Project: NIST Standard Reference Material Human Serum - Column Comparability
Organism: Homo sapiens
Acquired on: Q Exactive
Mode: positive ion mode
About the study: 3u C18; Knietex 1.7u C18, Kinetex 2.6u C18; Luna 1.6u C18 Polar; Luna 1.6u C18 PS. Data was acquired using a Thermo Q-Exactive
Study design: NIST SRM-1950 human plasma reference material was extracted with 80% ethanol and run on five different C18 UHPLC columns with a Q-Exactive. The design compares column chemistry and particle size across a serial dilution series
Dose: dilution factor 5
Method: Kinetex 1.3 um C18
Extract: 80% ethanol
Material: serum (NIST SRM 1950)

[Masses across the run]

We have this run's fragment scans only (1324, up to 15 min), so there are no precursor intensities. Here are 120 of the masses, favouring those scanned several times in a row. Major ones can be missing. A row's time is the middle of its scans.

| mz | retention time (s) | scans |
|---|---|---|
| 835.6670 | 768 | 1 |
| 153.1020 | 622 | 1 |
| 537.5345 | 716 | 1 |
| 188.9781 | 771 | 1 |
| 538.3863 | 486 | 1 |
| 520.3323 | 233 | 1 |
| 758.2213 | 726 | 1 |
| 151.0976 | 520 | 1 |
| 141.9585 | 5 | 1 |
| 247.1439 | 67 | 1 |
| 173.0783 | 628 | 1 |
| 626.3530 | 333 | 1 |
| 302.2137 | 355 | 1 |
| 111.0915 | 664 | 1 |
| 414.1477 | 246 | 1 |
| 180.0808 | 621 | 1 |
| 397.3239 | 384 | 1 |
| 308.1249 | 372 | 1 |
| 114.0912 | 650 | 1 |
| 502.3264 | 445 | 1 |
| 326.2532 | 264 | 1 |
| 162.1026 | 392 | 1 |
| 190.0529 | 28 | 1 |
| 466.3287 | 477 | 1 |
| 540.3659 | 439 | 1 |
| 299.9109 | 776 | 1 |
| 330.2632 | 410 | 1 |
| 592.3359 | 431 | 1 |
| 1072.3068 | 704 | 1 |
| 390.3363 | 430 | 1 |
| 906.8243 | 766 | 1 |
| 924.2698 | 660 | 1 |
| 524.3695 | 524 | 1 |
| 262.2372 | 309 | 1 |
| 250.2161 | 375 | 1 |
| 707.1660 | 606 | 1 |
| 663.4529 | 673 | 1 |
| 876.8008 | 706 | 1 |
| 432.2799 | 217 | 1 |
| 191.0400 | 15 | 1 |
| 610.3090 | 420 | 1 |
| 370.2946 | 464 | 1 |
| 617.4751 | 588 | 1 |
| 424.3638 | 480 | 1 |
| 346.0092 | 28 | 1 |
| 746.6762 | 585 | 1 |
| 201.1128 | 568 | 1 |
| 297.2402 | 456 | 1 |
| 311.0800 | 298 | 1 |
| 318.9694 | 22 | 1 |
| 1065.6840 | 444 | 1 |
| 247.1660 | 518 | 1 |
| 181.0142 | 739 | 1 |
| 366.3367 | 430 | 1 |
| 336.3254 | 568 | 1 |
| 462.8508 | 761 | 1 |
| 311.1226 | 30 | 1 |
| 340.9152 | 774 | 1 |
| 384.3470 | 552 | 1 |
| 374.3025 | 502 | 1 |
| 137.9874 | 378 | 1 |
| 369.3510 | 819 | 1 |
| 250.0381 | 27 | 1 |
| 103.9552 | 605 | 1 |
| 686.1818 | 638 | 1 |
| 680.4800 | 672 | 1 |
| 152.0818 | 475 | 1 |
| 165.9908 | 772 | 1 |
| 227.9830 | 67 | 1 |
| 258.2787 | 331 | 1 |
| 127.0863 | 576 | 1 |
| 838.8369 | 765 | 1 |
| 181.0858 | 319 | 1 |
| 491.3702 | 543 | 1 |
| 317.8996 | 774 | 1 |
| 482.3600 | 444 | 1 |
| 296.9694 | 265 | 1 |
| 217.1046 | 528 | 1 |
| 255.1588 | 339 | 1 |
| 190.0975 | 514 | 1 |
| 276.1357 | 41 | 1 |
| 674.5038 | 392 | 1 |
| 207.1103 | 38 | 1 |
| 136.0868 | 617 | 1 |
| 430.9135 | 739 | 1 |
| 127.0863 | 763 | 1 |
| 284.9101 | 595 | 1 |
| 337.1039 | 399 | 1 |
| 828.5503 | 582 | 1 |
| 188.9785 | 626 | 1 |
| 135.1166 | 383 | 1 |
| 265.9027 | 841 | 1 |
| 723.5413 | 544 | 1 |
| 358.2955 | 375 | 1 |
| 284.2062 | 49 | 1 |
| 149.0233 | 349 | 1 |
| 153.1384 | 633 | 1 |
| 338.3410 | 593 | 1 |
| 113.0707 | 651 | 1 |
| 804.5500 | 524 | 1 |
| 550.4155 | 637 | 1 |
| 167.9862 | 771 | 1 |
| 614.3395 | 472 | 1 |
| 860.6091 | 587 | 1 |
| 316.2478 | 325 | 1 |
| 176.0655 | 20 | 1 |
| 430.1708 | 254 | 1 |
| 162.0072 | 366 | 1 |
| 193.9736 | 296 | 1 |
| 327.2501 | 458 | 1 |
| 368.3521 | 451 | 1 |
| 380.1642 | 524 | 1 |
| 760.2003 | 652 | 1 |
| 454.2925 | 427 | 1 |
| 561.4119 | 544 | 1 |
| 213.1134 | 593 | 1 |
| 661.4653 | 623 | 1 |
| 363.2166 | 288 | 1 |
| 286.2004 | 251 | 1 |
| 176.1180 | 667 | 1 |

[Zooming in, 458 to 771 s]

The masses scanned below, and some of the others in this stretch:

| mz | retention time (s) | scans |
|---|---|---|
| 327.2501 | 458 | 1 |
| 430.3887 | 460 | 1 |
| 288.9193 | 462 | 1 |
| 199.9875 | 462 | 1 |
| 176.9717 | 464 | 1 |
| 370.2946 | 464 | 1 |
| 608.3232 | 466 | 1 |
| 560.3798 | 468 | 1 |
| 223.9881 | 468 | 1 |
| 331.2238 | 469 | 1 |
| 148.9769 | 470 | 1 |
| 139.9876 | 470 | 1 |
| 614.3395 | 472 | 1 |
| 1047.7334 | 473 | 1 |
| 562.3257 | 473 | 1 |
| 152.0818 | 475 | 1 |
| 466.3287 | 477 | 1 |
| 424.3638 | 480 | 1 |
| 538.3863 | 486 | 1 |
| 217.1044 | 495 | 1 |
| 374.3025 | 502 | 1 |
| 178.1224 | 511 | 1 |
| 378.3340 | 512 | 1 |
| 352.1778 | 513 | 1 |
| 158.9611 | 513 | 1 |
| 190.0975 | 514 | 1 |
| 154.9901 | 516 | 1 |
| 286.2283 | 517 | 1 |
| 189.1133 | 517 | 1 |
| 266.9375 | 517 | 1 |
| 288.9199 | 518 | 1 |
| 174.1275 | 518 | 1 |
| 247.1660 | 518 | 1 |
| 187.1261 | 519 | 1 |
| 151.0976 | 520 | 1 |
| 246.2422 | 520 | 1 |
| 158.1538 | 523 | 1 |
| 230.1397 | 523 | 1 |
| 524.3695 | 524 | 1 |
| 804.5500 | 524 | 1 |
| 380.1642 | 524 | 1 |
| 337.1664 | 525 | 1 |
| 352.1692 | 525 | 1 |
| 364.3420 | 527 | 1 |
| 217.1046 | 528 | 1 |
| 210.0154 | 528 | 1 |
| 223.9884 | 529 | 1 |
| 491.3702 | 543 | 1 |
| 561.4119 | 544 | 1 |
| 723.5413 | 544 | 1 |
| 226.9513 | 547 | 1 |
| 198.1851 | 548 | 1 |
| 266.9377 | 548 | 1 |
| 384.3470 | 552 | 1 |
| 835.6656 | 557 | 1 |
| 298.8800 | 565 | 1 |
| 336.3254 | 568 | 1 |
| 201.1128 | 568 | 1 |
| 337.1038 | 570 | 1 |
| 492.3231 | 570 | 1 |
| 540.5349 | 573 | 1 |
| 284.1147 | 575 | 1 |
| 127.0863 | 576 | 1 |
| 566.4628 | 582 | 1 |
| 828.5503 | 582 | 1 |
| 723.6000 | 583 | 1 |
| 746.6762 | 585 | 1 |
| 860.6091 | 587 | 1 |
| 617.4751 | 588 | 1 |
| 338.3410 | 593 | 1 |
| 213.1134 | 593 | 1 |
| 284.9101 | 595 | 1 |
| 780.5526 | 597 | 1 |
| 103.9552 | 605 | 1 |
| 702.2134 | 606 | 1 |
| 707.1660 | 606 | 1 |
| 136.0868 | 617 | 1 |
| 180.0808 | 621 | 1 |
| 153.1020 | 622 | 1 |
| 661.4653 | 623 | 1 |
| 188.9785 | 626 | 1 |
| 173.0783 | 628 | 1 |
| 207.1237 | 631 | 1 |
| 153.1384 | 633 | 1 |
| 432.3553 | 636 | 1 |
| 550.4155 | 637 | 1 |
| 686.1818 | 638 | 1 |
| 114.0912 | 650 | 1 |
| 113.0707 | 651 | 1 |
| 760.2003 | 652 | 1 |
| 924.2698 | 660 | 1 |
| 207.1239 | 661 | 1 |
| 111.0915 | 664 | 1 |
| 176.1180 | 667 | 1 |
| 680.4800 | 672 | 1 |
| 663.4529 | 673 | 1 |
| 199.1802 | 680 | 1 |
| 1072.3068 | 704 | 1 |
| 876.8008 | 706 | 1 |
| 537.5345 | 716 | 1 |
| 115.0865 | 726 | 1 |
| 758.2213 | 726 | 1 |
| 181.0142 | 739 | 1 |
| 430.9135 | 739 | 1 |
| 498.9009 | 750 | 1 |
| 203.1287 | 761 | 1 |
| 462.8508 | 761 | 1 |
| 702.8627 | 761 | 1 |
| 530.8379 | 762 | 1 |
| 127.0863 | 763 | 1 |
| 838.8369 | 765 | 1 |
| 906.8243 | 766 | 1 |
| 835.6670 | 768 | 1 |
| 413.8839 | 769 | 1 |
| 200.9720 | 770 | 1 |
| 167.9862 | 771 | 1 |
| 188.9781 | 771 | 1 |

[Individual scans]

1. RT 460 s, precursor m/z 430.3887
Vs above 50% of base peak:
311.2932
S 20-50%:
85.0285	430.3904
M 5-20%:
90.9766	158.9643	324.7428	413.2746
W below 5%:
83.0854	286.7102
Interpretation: Ion formula probably C25H52NO4+.
Fragment ions:
430.3904 precursor
311.2932 C20H39O2+
85.0285 C4H5O2+
83.0854 C6H11+

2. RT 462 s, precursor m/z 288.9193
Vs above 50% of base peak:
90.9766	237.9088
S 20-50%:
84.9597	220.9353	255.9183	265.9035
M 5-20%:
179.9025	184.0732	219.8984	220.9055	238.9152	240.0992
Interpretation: Likely inorganic or metal-containing ion.

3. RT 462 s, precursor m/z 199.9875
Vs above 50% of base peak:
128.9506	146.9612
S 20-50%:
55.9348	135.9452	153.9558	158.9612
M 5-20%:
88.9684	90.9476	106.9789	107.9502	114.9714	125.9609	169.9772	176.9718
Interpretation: Likely inorganic or metal-containing ion.

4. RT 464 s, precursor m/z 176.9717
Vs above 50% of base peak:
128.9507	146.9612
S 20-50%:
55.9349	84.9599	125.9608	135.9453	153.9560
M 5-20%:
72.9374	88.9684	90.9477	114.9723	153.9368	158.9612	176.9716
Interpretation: Likely inorganic or metal-containing ion.

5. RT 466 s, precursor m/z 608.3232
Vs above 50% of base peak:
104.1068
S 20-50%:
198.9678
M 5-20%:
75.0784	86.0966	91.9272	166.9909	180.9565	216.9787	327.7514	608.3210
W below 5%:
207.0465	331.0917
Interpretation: No formula scored well. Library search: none.

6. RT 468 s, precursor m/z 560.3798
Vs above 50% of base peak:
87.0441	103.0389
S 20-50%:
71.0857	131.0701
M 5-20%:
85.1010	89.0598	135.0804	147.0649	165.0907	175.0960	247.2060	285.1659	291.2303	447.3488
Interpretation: Tentatively CCCCCCCCCc1ccc(OCCOCCOCCOCCOCCOCCOCC(=O)O)cc1 or a related isomer (C29H50O9, [M+NH4]+).
Fragment ions:
247.2060 C17H27O+
175.0960 C8H15O4+
165.0907 C10H13O2+
147.0649 C6H11O4+
135.0804 C9H11O+
131.0701 C6H11O3+
103.0389 C4H7O3+
89.0598 C4H9O2+
87.0441 C4H7O2+
85.1010 C6H13+
71.0857 C5H11+
Candidates for C29H50O9 [M+NH4]+, with the chance of each:
36% CCCCCCCCCc1ccc(OCCOCCOCCOCCOCCOCCOCC(=O)O)cc1
8% CCC(C)CCC(CC)c1ccc(OCCOCCOCCOCCOCCOCCOCC(=O)O)cc1
56% other

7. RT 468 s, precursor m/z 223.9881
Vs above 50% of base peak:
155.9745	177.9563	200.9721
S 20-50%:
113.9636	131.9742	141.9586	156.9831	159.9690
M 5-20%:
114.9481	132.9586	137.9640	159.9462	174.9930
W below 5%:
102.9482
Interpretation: Likely inorganic or metal-containing ion.

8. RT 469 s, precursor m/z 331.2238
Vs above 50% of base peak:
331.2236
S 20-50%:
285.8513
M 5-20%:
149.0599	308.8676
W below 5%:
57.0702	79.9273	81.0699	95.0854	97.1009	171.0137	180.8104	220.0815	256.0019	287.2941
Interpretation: Ion formula probably C19H32NaO3+. Another ion of the same compound would help confirm this.

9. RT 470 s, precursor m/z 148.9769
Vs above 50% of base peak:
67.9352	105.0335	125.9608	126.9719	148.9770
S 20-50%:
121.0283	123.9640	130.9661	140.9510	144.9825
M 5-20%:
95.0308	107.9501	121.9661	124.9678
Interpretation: Likely inorganic or metal-containing ion.

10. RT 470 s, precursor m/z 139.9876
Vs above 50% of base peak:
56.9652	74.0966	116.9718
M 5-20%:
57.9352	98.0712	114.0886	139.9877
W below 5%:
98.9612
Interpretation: Likely inorganic or metal-containing ion.

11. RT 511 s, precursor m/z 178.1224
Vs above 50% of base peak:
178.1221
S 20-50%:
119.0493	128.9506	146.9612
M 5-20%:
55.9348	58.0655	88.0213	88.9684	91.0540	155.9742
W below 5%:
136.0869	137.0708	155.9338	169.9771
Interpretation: Ion formula C11H16NO+; adduct and structure open.

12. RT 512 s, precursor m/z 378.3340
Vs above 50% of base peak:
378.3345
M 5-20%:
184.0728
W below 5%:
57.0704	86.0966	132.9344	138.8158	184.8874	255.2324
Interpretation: No formula scored well. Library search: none.

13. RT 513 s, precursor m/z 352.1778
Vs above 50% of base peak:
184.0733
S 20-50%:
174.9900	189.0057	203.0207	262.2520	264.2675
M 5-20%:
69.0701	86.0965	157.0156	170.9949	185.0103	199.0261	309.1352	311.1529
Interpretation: No formula scored well. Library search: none.

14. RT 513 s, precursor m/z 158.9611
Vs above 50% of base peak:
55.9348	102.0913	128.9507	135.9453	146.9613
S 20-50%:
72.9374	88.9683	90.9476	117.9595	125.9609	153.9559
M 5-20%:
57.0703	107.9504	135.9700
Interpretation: Likely inorganic or metal-containing ion.

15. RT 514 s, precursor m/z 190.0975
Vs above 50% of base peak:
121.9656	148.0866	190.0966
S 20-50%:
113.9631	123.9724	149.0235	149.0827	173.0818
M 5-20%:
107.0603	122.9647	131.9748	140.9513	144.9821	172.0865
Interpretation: Ion formula C10H12N3O+; adduct and structure open. A better scan would help confirm this.

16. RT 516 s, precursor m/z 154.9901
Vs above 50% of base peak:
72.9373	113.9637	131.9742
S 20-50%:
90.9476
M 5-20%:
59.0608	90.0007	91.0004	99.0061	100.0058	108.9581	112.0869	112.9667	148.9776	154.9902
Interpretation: Likely inorganic or metal-containing ion.

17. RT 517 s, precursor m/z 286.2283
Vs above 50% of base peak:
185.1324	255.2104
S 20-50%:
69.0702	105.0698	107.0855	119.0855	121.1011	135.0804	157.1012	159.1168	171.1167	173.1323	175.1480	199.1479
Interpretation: No formula scored well. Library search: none.

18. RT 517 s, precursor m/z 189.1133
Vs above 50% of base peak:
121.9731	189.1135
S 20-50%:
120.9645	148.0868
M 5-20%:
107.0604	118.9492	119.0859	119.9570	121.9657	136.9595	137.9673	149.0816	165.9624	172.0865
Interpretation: Likely inorganic or metal-containing ion.

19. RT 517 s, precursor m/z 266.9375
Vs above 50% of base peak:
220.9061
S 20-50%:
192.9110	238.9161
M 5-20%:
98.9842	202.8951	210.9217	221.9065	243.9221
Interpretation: Likely inorganic or metal-containing ion.

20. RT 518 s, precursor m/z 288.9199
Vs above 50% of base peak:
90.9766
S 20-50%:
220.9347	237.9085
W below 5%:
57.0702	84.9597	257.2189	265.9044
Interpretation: Likely inorganic or metal-containing ion.

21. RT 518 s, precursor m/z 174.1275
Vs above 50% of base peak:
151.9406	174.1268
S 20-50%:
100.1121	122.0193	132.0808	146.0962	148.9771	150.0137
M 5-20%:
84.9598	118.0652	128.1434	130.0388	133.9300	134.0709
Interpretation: Ion formula probably C12H16N+. This spectrum alone may not be enough to confirm it.

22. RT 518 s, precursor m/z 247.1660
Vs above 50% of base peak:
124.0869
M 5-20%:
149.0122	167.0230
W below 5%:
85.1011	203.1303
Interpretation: Ion formula C12H19N6+; adduct and structure open. A better scan would help confirm this.
Fragment ions:
124.0869 C6H10N3+
85.1011 C6H13+

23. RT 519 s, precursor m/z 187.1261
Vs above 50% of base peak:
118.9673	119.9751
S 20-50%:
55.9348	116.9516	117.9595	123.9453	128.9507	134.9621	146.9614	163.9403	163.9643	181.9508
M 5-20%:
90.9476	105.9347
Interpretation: Likely inorganic or metal-containing ion.

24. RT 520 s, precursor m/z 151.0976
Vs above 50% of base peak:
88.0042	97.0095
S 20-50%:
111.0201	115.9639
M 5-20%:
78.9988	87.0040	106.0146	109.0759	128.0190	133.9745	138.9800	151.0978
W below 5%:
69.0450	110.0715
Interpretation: Ion formula probably C7H11N4+. Another ion of the same compound would help confirm this. Some main peaks are unassigned, so the spectrum may be mixed.

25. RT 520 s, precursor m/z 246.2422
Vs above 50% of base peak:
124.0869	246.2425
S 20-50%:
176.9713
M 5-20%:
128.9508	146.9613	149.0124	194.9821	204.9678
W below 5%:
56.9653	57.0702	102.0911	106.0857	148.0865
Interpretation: Ion formula probably C14H32NO2+. A better scan would help confirm this.

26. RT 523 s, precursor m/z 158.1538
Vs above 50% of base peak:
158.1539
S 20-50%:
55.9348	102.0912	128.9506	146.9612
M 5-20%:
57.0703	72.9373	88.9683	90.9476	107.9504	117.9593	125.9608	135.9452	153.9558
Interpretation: Ion C9H20NO+, likely [M+H]+ of C9H19NO; structure open. Some main peaks are unassigned, so the spectrum may be mixed.

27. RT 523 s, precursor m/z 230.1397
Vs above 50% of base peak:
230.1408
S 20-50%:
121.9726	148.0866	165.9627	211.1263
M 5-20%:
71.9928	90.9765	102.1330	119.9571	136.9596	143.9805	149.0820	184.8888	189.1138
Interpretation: Ion formula probably C12H16N5+. Another ion of the same compound would help confirm this.

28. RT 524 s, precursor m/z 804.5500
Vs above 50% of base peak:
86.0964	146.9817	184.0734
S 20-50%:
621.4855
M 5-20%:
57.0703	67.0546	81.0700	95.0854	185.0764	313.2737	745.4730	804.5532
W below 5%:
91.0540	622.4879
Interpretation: Ion C44H80NNaO8P+, likely [M+Na]+ of C44H80NO8P; structure open.
Fragment ions:
804.5532 precursor
313.2737 C19H37O3+
146.9817 C2H5NaO4P+
95.0854 C7H11+
91.0540 C7H7+
86.0964 C5H12N+
81.0700 C6H9+
67.0546 C5H7+
57.0703 C4H9+

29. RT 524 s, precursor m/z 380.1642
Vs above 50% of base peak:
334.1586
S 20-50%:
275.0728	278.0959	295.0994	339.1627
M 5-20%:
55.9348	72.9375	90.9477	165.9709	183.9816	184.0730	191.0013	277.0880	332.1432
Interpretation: Reads as iron adduct ion (FeC16H35NO3Cl+).

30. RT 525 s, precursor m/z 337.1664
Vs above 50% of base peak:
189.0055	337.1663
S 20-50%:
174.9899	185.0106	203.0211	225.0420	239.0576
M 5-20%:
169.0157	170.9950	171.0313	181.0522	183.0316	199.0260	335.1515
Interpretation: Likely metal adduct ion.

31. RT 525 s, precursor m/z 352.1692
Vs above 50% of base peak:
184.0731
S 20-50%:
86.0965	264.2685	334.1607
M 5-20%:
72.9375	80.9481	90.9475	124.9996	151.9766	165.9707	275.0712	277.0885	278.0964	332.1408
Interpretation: No formula scored well. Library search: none.

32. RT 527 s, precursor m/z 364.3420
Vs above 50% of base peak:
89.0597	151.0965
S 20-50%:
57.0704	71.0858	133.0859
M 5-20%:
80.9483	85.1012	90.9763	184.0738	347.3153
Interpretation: Tentatively 2-[2-(2-tetradecoxyethoxy)ethoxy]ethanol, CCCCCCCCCCCCCCOCCOCCOCCO or a related isomer (C20H42O4, [M+NH4]+).
Fragment ions:
347.3153 C20H43O4+ loss of NH3
151.0965 C6H15O4+
85.1012 C6H13+
71.0858 C5H11+
57.0704 C4H9+

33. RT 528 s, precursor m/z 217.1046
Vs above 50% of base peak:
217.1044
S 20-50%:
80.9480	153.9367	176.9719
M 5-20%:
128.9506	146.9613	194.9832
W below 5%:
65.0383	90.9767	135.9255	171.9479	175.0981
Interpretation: Likely inorganic or metal-containing ion.

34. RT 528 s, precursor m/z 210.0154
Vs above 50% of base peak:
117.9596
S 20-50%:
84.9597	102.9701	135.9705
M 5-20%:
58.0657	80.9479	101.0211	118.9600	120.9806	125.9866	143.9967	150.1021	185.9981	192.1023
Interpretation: Likely inorganic or metal-containing ion.

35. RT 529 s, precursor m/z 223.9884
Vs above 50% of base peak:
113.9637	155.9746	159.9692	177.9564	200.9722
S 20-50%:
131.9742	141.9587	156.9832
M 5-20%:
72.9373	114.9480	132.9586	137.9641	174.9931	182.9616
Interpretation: Likely inorganic or metal-containing ion.

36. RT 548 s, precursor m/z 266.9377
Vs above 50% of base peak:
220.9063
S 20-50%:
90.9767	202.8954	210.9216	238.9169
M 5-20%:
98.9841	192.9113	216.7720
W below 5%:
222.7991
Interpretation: Likely inorganic or metal-containing ion.

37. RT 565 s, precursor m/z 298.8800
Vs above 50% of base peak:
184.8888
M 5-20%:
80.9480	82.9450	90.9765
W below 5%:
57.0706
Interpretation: Likely inorganic or metal-containing ion.

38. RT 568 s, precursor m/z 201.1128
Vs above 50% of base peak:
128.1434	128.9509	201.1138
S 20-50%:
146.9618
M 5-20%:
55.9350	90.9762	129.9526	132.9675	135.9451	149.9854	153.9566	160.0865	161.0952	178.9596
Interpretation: No formula scored well. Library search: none.

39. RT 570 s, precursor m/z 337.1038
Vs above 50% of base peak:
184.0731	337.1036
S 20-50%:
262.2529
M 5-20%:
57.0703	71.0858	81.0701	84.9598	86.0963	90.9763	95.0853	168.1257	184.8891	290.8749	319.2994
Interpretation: No formula scored well. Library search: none.

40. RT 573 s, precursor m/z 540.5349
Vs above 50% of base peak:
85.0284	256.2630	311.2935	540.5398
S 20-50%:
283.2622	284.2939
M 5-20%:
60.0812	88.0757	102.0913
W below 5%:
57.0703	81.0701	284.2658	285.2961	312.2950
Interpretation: Formula candidates: C34H70NO3+ 0.88. If right, neutral C34H69NO3, [M+H]+. Assuming C34H70NO3+: fragment formulas: 311.2935 C20H39O2+, 284.2939 C18H38NO+, 283.2622 C18H35O2+, 256.2630 C16H34NO+, 102.0913 C5H12NO+, 88.0757 C4H10NO+, 85.0284 C4H5O2+, 81.0701 C6H9+, 60.0812 C3H10N+, 57.0703 C4H9+. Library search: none.

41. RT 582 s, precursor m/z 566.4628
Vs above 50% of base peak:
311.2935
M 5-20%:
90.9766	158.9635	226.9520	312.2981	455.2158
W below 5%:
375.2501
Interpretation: Formula candidates: C30H64NO8+ 0.19. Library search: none.

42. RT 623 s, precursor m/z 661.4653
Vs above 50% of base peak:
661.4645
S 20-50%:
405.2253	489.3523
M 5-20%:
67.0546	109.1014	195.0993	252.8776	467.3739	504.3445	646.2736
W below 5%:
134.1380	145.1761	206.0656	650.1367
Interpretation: No formula scored well. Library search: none.

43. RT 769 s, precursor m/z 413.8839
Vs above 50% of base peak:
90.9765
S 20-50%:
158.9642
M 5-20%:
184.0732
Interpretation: Likely inorganic or metal-containing ion.

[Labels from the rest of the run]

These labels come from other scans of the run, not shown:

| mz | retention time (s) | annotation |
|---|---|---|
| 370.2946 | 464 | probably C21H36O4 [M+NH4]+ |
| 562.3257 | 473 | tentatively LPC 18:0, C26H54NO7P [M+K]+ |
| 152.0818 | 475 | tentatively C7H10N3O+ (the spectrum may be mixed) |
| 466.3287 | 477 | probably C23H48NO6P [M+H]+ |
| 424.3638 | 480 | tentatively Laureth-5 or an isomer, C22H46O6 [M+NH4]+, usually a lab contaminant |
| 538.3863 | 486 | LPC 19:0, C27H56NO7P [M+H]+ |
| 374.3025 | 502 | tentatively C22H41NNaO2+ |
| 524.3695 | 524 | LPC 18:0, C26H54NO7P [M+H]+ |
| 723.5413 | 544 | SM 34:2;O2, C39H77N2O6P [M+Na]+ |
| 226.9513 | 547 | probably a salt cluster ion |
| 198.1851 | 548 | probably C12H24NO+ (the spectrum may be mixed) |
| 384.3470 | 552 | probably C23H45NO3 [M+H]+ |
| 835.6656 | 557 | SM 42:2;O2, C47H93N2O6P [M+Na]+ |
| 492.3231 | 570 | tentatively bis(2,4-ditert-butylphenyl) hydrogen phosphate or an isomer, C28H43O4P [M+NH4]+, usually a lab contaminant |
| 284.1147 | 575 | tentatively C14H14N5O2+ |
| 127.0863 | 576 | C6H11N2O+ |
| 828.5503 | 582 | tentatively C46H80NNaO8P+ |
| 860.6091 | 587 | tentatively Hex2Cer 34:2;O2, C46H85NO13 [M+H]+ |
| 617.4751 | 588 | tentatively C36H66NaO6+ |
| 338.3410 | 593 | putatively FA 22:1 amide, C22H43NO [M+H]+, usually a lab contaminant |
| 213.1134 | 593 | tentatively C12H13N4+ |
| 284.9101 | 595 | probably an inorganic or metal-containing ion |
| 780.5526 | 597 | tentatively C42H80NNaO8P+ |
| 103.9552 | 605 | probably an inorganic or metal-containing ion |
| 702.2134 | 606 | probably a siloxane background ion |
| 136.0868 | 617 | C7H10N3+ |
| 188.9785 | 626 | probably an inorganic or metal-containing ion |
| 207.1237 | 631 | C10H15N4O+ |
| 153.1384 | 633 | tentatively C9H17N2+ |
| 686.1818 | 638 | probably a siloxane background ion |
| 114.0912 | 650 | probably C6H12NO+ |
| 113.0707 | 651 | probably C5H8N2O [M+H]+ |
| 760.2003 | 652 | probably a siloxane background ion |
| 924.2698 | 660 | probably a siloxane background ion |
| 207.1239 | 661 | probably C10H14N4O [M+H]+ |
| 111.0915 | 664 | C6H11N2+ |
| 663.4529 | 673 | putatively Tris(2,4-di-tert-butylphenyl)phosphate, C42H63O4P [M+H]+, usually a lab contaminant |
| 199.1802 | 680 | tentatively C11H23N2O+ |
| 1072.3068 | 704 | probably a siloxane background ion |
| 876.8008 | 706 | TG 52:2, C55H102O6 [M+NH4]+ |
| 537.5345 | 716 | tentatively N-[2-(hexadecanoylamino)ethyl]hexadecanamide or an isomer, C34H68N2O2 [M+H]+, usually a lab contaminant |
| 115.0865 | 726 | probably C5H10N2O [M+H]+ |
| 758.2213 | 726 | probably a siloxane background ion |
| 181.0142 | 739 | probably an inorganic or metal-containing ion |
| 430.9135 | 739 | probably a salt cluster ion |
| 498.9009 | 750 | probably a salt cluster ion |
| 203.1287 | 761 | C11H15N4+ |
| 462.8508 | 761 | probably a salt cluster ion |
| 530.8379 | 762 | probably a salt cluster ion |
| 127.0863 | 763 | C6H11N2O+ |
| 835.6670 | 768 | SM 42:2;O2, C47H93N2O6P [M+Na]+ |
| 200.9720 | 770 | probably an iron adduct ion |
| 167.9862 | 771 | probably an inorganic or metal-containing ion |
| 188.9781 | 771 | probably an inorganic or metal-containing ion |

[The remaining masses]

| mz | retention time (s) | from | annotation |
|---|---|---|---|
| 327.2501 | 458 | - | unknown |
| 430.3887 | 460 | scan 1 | tentatively C25H52NO4+ |
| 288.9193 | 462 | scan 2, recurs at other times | probably an inorganic or metal-containing ion (perhaps background, or a peak's tail) |
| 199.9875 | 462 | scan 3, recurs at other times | probably an inorganic or metal-containing ion (perhaps background, or a peak's tail) |
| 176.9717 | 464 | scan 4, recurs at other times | probably an inorganic or metal-containing ion (perhaps background, or a peak's tail) |
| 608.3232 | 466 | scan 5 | unknown |
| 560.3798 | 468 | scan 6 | tentatively CCCCCCCCCc1ccc(OCCOCCOCCOCCOCCOCCOCC(=O)O)cc1 or an isomer, C29H50O9 [M+NH4]+, usually a lab contaminant |
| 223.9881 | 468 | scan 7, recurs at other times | probably an inorganic or metal-containing ion (perhaps background, or a peak's tail) |
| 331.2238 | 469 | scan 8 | tentatively C19H32NaO3+ |
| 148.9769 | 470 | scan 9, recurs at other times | probably an inorganic or metal-containing ion (perhaps background, or a peak's tail) |
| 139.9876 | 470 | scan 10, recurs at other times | probably an inorganic or metal-containing ion (perhaps background, or a peak's tail) |
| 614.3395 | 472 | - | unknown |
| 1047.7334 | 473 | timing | probably [2M+H]+ of the molecule that gives 562.3257 (tentatively LPC 18:0) |
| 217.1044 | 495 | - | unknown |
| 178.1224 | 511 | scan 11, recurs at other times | probably C11H16NO+ (perhaps background, or a peak's tail) |
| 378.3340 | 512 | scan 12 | unknown |
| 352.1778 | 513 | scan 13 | unknown |
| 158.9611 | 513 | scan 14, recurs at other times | probably an inorganic or metal-containing ion (perhaps background, or a peak's tail) |
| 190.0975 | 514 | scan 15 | probably C10H12N3O+ |
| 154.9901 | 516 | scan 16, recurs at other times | probably an inorganic or metal-containing ion (perhaps background, or a peak's tail) |
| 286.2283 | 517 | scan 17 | unknown |
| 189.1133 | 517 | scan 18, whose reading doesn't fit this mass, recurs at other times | unknown (perhaps background, or a peak's tail) |
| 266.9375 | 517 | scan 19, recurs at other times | probably an inorganic or metal-containing ion (perhaps background, or a peak's tail) |
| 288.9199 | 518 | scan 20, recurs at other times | probably an inorganic or metal-containing ion (perhaps background, or a peak's tail) |
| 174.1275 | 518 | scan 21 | tentatively C12H16N+ |
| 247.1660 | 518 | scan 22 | probably C12H19N6+ |
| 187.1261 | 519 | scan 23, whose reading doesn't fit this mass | unknown |
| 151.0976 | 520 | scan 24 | tentatively C7H11N4+ (the spectrum may be mixed) |
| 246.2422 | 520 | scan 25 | tentatively C14H32NO2+ |
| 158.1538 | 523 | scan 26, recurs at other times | probably C9H19NO [M+H]+ (the spectrum may be mixed) (perhaps background, or a peak's tail) |
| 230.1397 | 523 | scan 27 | tentatively C12H16N5+ |
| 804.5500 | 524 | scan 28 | probably C44H80NO8P [M+Na]+ |
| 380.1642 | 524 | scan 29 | probably an iron adduct ion |
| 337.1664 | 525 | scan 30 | probably a metal adduct ion |
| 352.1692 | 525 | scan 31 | unknown |
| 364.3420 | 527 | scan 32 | tentatively 2-[2-(2-tetradecoxyethoxy)ethoxy]ethanol or an isomer, C20H42O4 [M+NH4]+, usually a lab contaminant |
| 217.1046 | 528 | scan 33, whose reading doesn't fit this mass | unknown |
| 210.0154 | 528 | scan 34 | probably an inorganic or metal-containing ion |
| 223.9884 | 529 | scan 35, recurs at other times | probably an inorganic or metal-containing ion (perhaps background, or a peak's tail) |
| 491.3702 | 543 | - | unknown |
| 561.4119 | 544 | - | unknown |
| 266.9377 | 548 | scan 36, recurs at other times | probably an inorganic or metal-containing ion (perhaps background, or a peak's tail) |
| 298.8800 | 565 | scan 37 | probably an inorganic or metal-containing ion |
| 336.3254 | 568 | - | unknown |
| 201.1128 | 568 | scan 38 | unknown |
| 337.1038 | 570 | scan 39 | unknown |
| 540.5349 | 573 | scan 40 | unknown |
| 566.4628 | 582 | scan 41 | unknown |
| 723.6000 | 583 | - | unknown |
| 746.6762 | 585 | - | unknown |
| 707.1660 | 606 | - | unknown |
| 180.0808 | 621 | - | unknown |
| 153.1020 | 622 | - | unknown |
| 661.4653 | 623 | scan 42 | unknown |
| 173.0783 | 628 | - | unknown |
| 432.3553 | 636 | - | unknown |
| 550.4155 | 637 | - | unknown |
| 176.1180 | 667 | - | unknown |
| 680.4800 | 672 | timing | probably [M+NH4]+ of the molecule that gives 663.4529 (putatively Tris(2,4-di-tert-butylphenyl)phosphate), usually a lab contaminant |
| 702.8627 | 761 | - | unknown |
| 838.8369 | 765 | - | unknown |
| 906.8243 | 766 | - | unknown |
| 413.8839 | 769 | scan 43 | probably an inorganic or metal-containing ion |

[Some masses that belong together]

- At 473 s, 2 masses probably come from one molecule, tentatively LPC 18:0 (C26H54NO7P): 562.3257 [M+K]+ and 1047.7334 [2M+H]+.
- At 673 s, 2 masses probably come from one molecule, putatively Tris(2,4-di-tert-butylphenyl)phosphate (C42H63O4P), usually a lab contaminant: 663.4529 [M+H]+ and 680.4800 [M+NH4]+.